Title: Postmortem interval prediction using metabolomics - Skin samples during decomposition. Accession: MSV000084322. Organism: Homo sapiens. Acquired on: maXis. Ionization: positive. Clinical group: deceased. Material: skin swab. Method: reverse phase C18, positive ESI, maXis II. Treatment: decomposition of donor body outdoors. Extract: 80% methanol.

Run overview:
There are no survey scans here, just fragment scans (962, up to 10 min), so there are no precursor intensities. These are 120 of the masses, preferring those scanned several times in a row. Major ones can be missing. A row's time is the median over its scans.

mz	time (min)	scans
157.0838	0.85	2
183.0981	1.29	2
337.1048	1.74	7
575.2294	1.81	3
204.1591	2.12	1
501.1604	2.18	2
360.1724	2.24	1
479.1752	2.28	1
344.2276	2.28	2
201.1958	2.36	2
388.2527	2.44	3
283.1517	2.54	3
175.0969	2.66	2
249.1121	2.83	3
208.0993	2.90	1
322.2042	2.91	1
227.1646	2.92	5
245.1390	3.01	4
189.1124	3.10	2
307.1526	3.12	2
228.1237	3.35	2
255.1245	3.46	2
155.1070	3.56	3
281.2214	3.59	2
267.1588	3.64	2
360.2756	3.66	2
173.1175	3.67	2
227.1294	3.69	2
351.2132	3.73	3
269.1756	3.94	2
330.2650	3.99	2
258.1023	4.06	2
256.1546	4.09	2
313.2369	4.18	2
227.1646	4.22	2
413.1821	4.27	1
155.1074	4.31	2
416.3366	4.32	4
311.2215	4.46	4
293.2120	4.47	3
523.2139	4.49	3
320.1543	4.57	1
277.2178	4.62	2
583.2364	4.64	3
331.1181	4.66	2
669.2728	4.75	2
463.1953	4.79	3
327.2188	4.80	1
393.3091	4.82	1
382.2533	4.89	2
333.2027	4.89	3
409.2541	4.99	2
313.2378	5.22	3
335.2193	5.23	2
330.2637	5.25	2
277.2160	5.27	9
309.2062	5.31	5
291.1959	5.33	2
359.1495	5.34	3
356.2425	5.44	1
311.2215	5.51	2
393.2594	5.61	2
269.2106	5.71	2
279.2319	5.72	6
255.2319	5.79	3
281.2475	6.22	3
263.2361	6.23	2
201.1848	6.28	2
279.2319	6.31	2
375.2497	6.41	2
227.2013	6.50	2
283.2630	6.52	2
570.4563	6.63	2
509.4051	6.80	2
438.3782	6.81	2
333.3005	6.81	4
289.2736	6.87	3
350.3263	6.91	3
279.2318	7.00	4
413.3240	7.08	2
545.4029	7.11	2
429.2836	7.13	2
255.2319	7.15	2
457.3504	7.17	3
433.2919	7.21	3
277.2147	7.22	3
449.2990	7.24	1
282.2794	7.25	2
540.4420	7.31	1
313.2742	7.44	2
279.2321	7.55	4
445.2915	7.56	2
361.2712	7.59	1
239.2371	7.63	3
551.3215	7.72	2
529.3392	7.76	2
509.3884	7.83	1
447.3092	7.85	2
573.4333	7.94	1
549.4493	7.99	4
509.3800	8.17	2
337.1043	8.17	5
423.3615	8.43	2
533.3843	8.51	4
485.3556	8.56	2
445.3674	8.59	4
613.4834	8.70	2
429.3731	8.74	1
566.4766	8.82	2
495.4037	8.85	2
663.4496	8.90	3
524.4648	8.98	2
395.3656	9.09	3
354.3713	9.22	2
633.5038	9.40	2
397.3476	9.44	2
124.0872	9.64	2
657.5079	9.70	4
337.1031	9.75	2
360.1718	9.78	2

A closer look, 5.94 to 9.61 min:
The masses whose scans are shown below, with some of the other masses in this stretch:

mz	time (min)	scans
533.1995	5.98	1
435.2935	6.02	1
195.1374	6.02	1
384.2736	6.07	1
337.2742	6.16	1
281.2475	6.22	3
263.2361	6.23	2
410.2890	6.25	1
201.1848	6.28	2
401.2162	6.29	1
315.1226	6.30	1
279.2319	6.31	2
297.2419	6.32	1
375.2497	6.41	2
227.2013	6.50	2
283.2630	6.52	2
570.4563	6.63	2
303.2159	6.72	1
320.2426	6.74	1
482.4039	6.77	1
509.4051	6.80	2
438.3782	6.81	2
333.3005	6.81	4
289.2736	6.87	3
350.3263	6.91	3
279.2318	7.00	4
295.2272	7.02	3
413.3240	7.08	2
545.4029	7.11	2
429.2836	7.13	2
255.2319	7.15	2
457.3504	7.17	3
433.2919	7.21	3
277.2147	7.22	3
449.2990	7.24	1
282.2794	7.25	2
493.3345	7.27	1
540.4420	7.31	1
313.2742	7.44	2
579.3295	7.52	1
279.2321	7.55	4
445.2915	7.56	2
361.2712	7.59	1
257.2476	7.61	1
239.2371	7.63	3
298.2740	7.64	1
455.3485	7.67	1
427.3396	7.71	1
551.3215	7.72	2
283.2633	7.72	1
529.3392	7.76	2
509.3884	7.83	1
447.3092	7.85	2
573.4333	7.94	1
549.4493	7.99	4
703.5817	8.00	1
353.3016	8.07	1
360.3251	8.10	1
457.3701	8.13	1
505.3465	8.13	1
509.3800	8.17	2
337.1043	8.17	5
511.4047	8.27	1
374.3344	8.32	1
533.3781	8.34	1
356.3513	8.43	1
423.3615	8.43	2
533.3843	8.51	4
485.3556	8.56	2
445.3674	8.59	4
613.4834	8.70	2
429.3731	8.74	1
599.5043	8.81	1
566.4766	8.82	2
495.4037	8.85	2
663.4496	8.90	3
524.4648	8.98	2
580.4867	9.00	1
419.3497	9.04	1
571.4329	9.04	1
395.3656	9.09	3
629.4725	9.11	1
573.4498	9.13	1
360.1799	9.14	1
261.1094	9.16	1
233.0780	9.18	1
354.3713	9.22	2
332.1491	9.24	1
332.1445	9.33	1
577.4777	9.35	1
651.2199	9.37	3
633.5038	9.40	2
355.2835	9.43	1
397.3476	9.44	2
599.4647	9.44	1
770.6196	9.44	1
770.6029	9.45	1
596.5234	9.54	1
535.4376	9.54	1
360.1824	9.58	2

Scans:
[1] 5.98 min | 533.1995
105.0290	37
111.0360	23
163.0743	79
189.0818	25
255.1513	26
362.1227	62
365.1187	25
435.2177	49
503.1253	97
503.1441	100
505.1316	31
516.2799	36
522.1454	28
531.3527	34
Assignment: Best ion formula, uncertain: C26H26FN8O4+. A better scan would help confirm this.

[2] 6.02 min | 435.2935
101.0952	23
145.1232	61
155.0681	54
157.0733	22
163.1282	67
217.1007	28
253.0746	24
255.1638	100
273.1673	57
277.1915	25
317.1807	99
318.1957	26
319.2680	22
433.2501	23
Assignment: Best ion formula, uncertain: C22H43O8+. A better scan would help confirm this. Some main peaks are unassigned, so the spectrum may be mixed.

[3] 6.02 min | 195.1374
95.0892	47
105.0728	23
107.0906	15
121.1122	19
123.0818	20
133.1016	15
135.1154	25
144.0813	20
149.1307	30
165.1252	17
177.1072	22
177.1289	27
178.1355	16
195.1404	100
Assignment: Mass differences fit H2O to 177.1289. Likely formula C12H18O2 ([M+H]+, ion C12H19O2+).

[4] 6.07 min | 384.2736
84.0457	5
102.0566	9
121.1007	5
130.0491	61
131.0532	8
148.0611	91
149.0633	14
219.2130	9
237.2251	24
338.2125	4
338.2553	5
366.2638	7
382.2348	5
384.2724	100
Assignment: Probably FA 16:1 amide of glutamic acid, C21H37NO5, as [M+H]+. (p = 0.78)

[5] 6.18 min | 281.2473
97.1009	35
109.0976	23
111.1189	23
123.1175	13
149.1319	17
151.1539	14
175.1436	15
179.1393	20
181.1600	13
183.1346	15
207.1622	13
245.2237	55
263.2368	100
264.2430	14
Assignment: Mass differences fit H2O to 263.2368. Ion formula C18H33O2+; adduct and structure open.

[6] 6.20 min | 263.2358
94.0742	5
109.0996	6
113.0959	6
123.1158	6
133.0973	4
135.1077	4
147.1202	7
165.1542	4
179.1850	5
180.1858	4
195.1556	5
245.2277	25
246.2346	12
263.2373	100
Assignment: Mass differences fit H2O to 245.2277. Ion formula C18H31O+; adduct and structure open.

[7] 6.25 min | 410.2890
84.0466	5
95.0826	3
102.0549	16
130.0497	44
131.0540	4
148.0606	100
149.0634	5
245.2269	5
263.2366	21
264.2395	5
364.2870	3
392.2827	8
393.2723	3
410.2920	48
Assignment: Likely formula C23H39NO5 ([M+H]+, ion C23H40NO5+). (p = 0.93) Class: Carboxylic acids and derivatives.

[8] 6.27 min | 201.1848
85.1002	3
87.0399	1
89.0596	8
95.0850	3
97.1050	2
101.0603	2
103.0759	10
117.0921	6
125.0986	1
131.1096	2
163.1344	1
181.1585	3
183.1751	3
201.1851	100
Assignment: Likely formula C12H24O2 ([M+H]+, ion C12H25O2+). (p = 0.86). Class: Fatty Acyls.
Structure candidates for C12H24O2 [M+H]+, most likely first: 11% Dodecanoic acid, CCCCCCCCCCCC(=O)O | 4% Methyl undecanoate, CCCCCCCCCCC(=O)OC | 85% not listed

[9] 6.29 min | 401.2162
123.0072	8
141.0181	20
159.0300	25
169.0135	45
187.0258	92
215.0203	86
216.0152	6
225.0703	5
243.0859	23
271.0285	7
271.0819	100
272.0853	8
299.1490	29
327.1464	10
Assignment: Likely formula C20H32O8 ([M+H]+, ion C20H33O8+). (p = 0.97) Class: Carboxylic acids and derivatives.

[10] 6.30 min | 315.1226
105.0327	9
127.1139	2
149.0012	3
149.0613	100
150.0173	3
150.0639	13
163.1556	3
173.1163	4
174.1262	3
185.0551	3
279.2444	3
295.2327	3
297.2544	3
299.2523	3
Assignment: Likely Diethylene glycol dibenzoate, O=C(OCCOCCOC(=O)c1ccccc1)c1ccccc1 (C18H18O5, [M+H]+). A better scan would help confirm this. (p = 0.87).
Structure candidates for C18H18O5 [M+H]+, most likely first: 87% Diethylene glycol dibenzoate, O=C(OCCOCCOC(=O)c1ccccc1)c1ccccc1 | 13% not listed

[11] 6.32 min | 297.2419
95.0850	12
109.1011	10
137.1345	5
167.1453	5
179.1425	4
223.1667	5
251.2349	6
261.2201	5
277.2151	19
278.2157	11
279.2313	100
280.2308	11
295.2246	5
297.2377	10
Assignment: Ion formula C18H33O3+; adduct and structure open. (p = 1.00)

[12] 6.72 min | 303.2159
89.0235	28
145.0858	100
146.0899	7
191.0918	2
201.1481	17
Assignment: Likely formula C16H30O5 ([M+H]+, ion C16H31O5+). (p = 0.99). Class: Fatty Acyls.
Structure candidates for C16H30O5 [M+H]+, most likely first: 50% dibutyl 2-butoxybutanedioate, CCCCOC(=O)CC(OCCCC)C(=O)OCCCC | 15% bis(2-methylpropyl) 2-(2-methylpropoxy)butanedioate, CC(C)COC(=O)CC(OCC(C)C)C(=O)OCC(C)C | 35% not listed

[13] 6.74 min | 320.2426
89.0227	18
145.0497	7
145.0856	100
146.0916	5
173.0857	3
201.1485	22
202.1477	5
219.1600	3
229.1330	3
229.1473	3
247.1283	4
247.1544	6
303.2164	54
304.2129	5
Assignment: Appears at about the same time as scan 12, and the two masses fit one molecule, C16H30O5, as [M+H]+ there and [M+NH4]+ here. That would make the ion C16H34NO5+.

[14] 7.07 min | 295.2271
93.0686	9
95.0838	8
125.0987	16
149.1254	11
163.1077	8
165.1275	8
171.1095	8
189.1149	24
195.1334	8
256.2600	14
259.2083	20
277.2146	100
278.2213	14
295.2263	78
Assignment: Ion formula C18H31O3+; adduct and structure open. (p = 0.97) Class: Fatty Acyls.

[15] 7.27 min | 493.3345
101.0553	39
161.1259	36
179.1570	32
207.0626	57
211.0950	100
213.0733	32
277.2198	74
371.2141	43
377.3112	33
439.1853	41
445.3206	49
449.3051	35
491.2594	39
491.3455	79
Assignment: Unassigned.

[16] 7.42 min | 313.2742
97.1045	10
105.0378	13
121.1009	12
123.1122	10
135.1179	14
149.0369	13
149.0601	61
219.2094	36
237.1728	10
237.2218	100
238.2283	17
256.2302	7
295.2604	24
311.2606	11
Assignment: Ion formula C19H37O3+; adduct and structure open. (p = 1.00)

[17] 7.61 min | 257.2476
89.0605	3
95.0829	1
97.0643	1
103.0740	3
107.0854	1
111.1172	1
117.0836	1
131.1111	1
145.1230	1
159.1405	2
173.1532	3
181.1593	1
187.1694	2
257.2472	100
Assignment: Ion formula C16H33O2+; adduct and structure open. (p = 0.99)

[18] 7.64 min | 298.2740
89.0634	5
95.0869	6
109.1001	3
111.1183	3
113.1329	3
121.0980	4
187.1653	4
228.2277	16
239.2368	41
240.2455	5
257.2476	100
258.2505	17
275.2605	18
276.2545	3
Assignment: Ion formula C18H36NO2+; adduct and structure open. (p = 0.95)

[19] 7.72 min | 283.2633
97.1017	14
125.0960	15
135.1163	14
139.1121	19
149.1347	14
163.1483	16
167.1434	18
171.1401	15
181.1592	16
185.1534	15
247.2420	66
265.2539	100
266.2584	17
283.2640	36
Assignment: Ion formula C18H35O2+; adduct and structure open. (p = 1.00)

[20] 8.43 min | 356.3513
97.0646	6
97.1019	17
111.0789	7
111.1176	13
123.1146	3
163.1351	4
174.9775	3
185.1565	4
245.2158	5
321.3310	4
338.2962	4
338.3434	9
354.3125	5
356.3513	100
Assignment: Ion formula C22H46NO2+; adduct and structure open. (p = 0.95)

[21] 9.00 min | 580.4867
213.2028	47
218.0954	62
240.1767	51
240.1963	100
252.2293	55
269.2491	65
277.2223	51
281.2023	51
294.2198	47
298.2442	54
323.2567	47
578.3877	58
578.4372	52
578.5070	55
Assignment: Best ion formula, uncertain: C35H66NO5+. A better scan would help confirm this.

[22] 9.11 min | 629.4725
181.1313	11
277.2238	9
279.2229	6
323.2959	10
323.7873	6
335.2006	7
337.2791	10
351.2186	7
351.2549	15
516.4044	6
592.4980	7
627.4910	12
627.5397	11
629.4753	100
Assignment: Best ion formula, uncertain: C37H66NaO6+. This ion alone may not settle the call.

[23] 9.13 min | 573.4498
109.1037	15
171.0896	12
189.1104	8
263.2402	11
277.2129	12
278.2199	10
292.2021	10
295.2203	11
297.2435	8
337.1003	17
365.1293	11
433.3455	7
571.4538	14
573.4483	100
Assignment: Best ion formula, uncertain: C34H62NaO5+. This ion alone may not settle the call.

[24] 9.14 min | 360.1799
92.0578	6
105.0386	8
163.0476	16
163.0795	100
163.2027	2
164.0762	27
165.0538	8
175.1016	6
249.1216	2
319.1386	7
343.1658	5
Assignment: Ion formula C20H26NO5+; adduct and structure open. A better scan would help confirm this. Some main peaks are unassigned, so the spectrum may be mixed.

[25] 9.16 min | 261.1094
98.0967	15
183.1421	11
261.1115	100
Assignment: Ion formula C13H18NaO4+; adduct and structure open. This ion alone may not settle the call.

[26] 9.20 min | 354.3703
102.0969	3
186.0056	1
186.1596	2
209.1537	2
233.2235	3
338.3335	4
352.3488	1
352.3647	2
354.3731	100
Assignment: Best ion formula, uncertain: C23H48NO+. A better scan would help confirm this.

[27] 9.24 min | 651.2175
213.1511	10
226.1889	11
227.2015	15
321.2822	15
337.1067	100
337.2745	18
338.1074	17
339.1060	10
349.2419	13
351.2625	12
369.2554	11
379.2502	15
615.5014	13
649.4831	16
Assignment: Ion formula C36H36NaO10+; adduct and structure open. A better scan would help confirm this.

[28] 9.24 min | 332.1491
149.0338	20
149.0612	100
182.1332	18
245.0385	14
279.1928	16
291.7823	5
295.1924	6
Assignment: Best ion formula, uncertain: C18H22NO5+. (p = 0.52)

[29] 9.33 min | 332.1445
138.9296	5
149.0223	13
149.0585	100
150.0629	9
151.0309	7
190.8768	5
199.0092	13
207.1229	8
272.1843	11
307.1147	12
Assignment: Likely Diethylene glycol dibenzoate, O=C(OCCOCCOC(=O)c1ccccc1)c1ccccc1 (C18H18O5, [M+NH4]+). A better scan would help confirm this. (p = 0.72).
Structure candidates for C18H18O5 [M+NH4]+, most likely first: 72% Diethylene glycol dibenzoate, O=C(OCCOCCOC(=O)c1ccccc1)c1ccccc1 | 28% not listed

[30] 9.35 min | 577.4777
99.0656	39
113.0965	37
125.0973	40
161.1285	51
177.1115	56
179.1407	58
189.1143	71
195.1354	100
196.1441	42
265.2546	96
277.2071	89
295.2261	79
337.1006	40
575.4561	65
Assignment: Best ion formula, uncertain: C36H65O5+. A better scan would help confirm this.

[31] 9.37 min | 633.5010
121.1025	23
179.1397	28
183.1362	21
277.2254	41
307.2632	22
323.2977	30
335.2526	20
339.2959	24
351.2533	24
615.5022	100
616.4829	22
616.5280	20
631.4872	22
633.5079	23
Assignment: Best ion formula, uncertain: C34H69N2O8+. (p = 0.58).
Structure candidates for C34H68N2O8 [M+H]+, most likely first: 38% rhizochalin, CC(N)C(O)CCCCCCCC(=O)CCCCCCCCCCCCCCC(OC1OC(CO)C(O)C(O)C1O)C(C)N | 62% not listed

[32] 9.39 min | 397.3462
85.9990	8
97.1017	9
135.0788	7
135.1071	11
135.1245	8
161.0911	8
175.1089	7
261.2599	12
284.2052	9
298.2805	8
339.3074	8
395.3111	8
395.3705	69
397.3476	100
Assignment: Best ion formula, uncertain: C28H45O+. A better scan would help confirm this.

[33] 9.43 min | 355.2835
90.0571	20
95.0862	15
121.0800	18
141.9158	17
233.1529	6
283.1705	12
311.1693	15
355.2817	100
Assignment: Best ion formula, uncertain: C21H39O4+. A better scan would help confirm this.

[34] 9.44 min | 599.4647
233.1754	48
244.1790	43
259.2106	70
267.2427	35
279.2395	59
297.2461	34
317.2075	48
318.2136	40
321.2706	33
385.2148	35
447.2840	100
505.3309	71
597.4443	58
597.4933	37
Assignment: Best ion formula, uncertain: C38H63O5+. A better scan would help confirm this.

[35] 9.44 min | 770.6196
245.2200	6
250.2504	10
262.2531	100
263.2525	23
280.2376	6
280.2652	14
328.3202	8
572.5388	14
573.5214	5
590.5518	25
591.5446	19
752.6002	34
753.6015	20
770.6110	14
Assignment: Mass differences fit NH3 to 753.6015. Likely formula C44H83NO9 ([M+H]+, ion C44H84NO9+). (p = 0.84) Class: Sphingolipids. A better scan would help confirm this.

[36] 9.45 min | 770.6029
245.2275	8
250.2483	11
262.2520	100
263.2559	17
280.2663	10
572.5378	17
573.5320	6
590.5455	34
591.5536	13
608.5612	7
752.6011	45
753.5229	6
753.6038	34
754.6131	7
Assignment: Likely formula C44H83NO9 ([M+H]+, ion C44H84NO9+). (p = 0.98) Class: Sphingolipids.

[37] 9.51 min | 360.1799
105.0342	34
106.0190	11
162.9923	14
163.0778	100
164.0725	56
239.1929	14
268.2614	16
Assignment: Ion formula C20H26NO5+; adduct and structure open. A better scan would help confirm this. Some main peaks are unassigned, so the spectrum may be mixed.

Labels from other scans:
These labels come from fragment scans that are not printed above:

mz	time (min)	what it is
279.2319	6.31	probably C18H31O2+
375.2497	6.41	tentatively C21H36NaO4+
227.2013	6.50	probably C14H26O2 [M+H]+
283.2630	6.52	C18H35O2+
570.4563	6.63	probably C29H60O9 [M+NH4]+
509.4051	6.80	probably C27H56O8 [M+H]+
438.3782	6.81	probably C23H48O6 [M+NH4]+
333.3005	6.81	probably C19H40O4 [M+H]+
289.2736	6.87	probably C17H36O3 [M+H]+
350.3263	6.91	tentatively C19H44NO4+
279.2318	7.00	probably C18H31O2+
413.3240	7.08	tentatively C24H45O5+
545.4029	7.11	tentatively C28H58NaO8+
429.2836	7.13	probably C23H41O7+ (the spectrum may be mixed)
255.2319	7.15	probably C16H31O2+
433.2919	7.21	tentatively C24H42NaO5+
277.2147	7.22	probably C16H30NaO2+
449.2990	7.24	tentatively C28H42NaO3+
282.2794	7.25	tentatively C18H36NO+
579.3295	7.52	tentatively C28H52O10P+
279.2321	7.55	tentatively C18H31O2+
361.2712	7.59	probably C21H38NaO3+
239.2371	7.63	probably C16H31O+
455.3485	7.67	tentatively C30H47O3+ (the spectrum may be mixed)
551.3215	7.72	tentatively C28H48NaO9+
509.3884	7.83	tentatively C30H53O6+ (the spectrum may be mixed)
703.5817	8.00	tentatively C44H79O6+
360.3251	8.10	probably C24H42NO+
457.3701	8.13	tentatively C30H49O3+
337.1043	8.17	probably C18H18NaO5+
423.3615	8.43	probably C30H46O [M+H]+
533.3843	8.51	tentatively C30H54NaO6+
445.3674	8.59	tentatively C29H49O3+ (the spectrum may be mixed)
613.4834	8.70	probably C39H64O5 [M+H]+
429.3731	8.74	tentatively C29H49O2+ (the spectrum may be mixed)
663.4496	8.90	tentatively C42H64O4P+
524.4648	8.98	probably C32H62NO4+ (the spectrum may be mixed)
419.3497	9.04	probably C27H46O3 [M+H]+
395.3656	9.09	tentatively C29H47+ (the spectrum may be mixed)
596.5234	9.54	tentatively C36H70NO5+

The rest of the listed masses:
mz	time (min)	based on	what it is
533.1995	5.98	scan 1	tentatively C26H26FN8O4+
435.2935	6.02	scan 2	tentatively C22H43O8+ (the spectrum may be mixed)
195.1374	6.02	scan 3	probably C12H18O2 [M+H]+
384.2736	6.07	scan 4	likely FA 16:1 amide of glutamic acid, C21H37NO5 [M+H]+
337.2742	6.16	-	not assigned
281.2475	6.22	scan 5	probably C18H33O2+
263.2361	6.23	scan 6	probably C18H31O+
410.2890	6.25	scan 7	probably C23H39NO5 [M+H]+
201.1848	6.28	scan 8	probably C12H24O2 [M+H]+
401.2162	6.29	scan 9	probably C20H32O8 [M+H]+
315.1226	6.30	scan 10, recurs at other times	likely Diethylene glycol dibenzoate, C18H18O5 [M+H]+, usually a lab contaminant (perhaps background, or a peak's tail)
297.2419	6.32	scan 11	C18H33O3+
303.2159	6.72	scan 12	probably C16H30O5 [M+H]+
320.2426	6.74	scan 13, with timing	probably [M+NH4]+ of the molecule that gives 303.2159 (C16H30O5)
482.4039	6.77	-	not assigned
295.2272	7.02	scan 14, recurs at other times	C18H31O3+ (perhaps background, or a peak's tail)
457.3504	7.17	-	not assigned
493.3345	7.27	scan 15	not assigned
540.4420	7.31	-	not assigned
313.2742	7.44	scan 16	C19H37O3+
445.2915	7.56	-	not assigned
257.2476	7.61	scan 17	C16H33O2+
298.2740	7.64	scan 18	C18H36NO2+
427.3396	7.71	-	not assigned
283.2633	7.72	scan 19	C18H35O2+
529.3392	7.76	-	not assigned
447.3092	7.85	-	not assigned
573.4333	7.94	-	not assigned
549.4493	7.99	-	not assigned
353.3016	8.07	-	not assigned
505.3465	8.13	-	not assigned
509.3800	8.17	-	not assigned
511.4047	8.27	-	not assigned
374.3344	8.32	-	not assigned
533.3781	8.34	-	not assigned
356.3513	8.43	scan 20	C22H46NO2+
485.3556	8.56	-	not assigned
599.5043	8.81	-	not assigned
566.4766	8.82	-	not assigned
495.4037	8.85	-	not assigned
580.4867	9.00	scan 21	tentatively C35H66NO5+
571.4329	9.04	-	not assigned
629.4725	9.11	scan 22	tentatively C37H66NaO6+
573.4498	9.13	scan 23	tentatively C34H62NaO5+
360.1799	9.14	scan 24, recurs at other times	probably C20H26NO5+ (the spectrum may be mixed) (perhaps background, or a peak's tail)
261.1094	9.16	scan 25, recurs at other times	probably C13H18NaO4+ (perhaps background, or a peak's tail)
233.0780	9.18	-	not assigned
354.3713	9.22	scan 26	tentatively C23H48NO+
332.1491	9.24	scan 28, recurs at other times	tentatively C18H22NO5+ (perhaps background, or a peak's tail)
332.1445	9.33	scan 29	likely Diethylene glycol dibenzoate, C18H18O5 [M+NH4]+, usually a lab contaminant
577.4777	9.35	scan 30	tentatively C36H65O5+
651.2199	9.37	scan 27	probably C36H36NaO10+
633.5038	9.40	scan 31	tentatively C34H69N2O8+
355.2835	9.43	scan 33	tentatively C21H39O4+
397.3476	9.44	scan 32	tentatively C28H45O+
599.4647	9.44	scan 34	tentatively C38H63O5+
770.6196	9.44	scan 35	probably C44H83NO9 [M+H]+
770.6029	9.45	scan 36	probably C44H83NO9 [M+H]+
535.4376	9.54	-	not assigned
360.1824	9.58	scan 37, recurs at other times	probably C20H26NO5+ (the spectrum may be mixed) (perhaps background, or a peak's tail)

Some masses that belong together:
- At 6.72 min, 2 masses probably come from one molecule, C16H30O5: 303.2159 [M+H]+ and 320.2426 [M+NH4]+.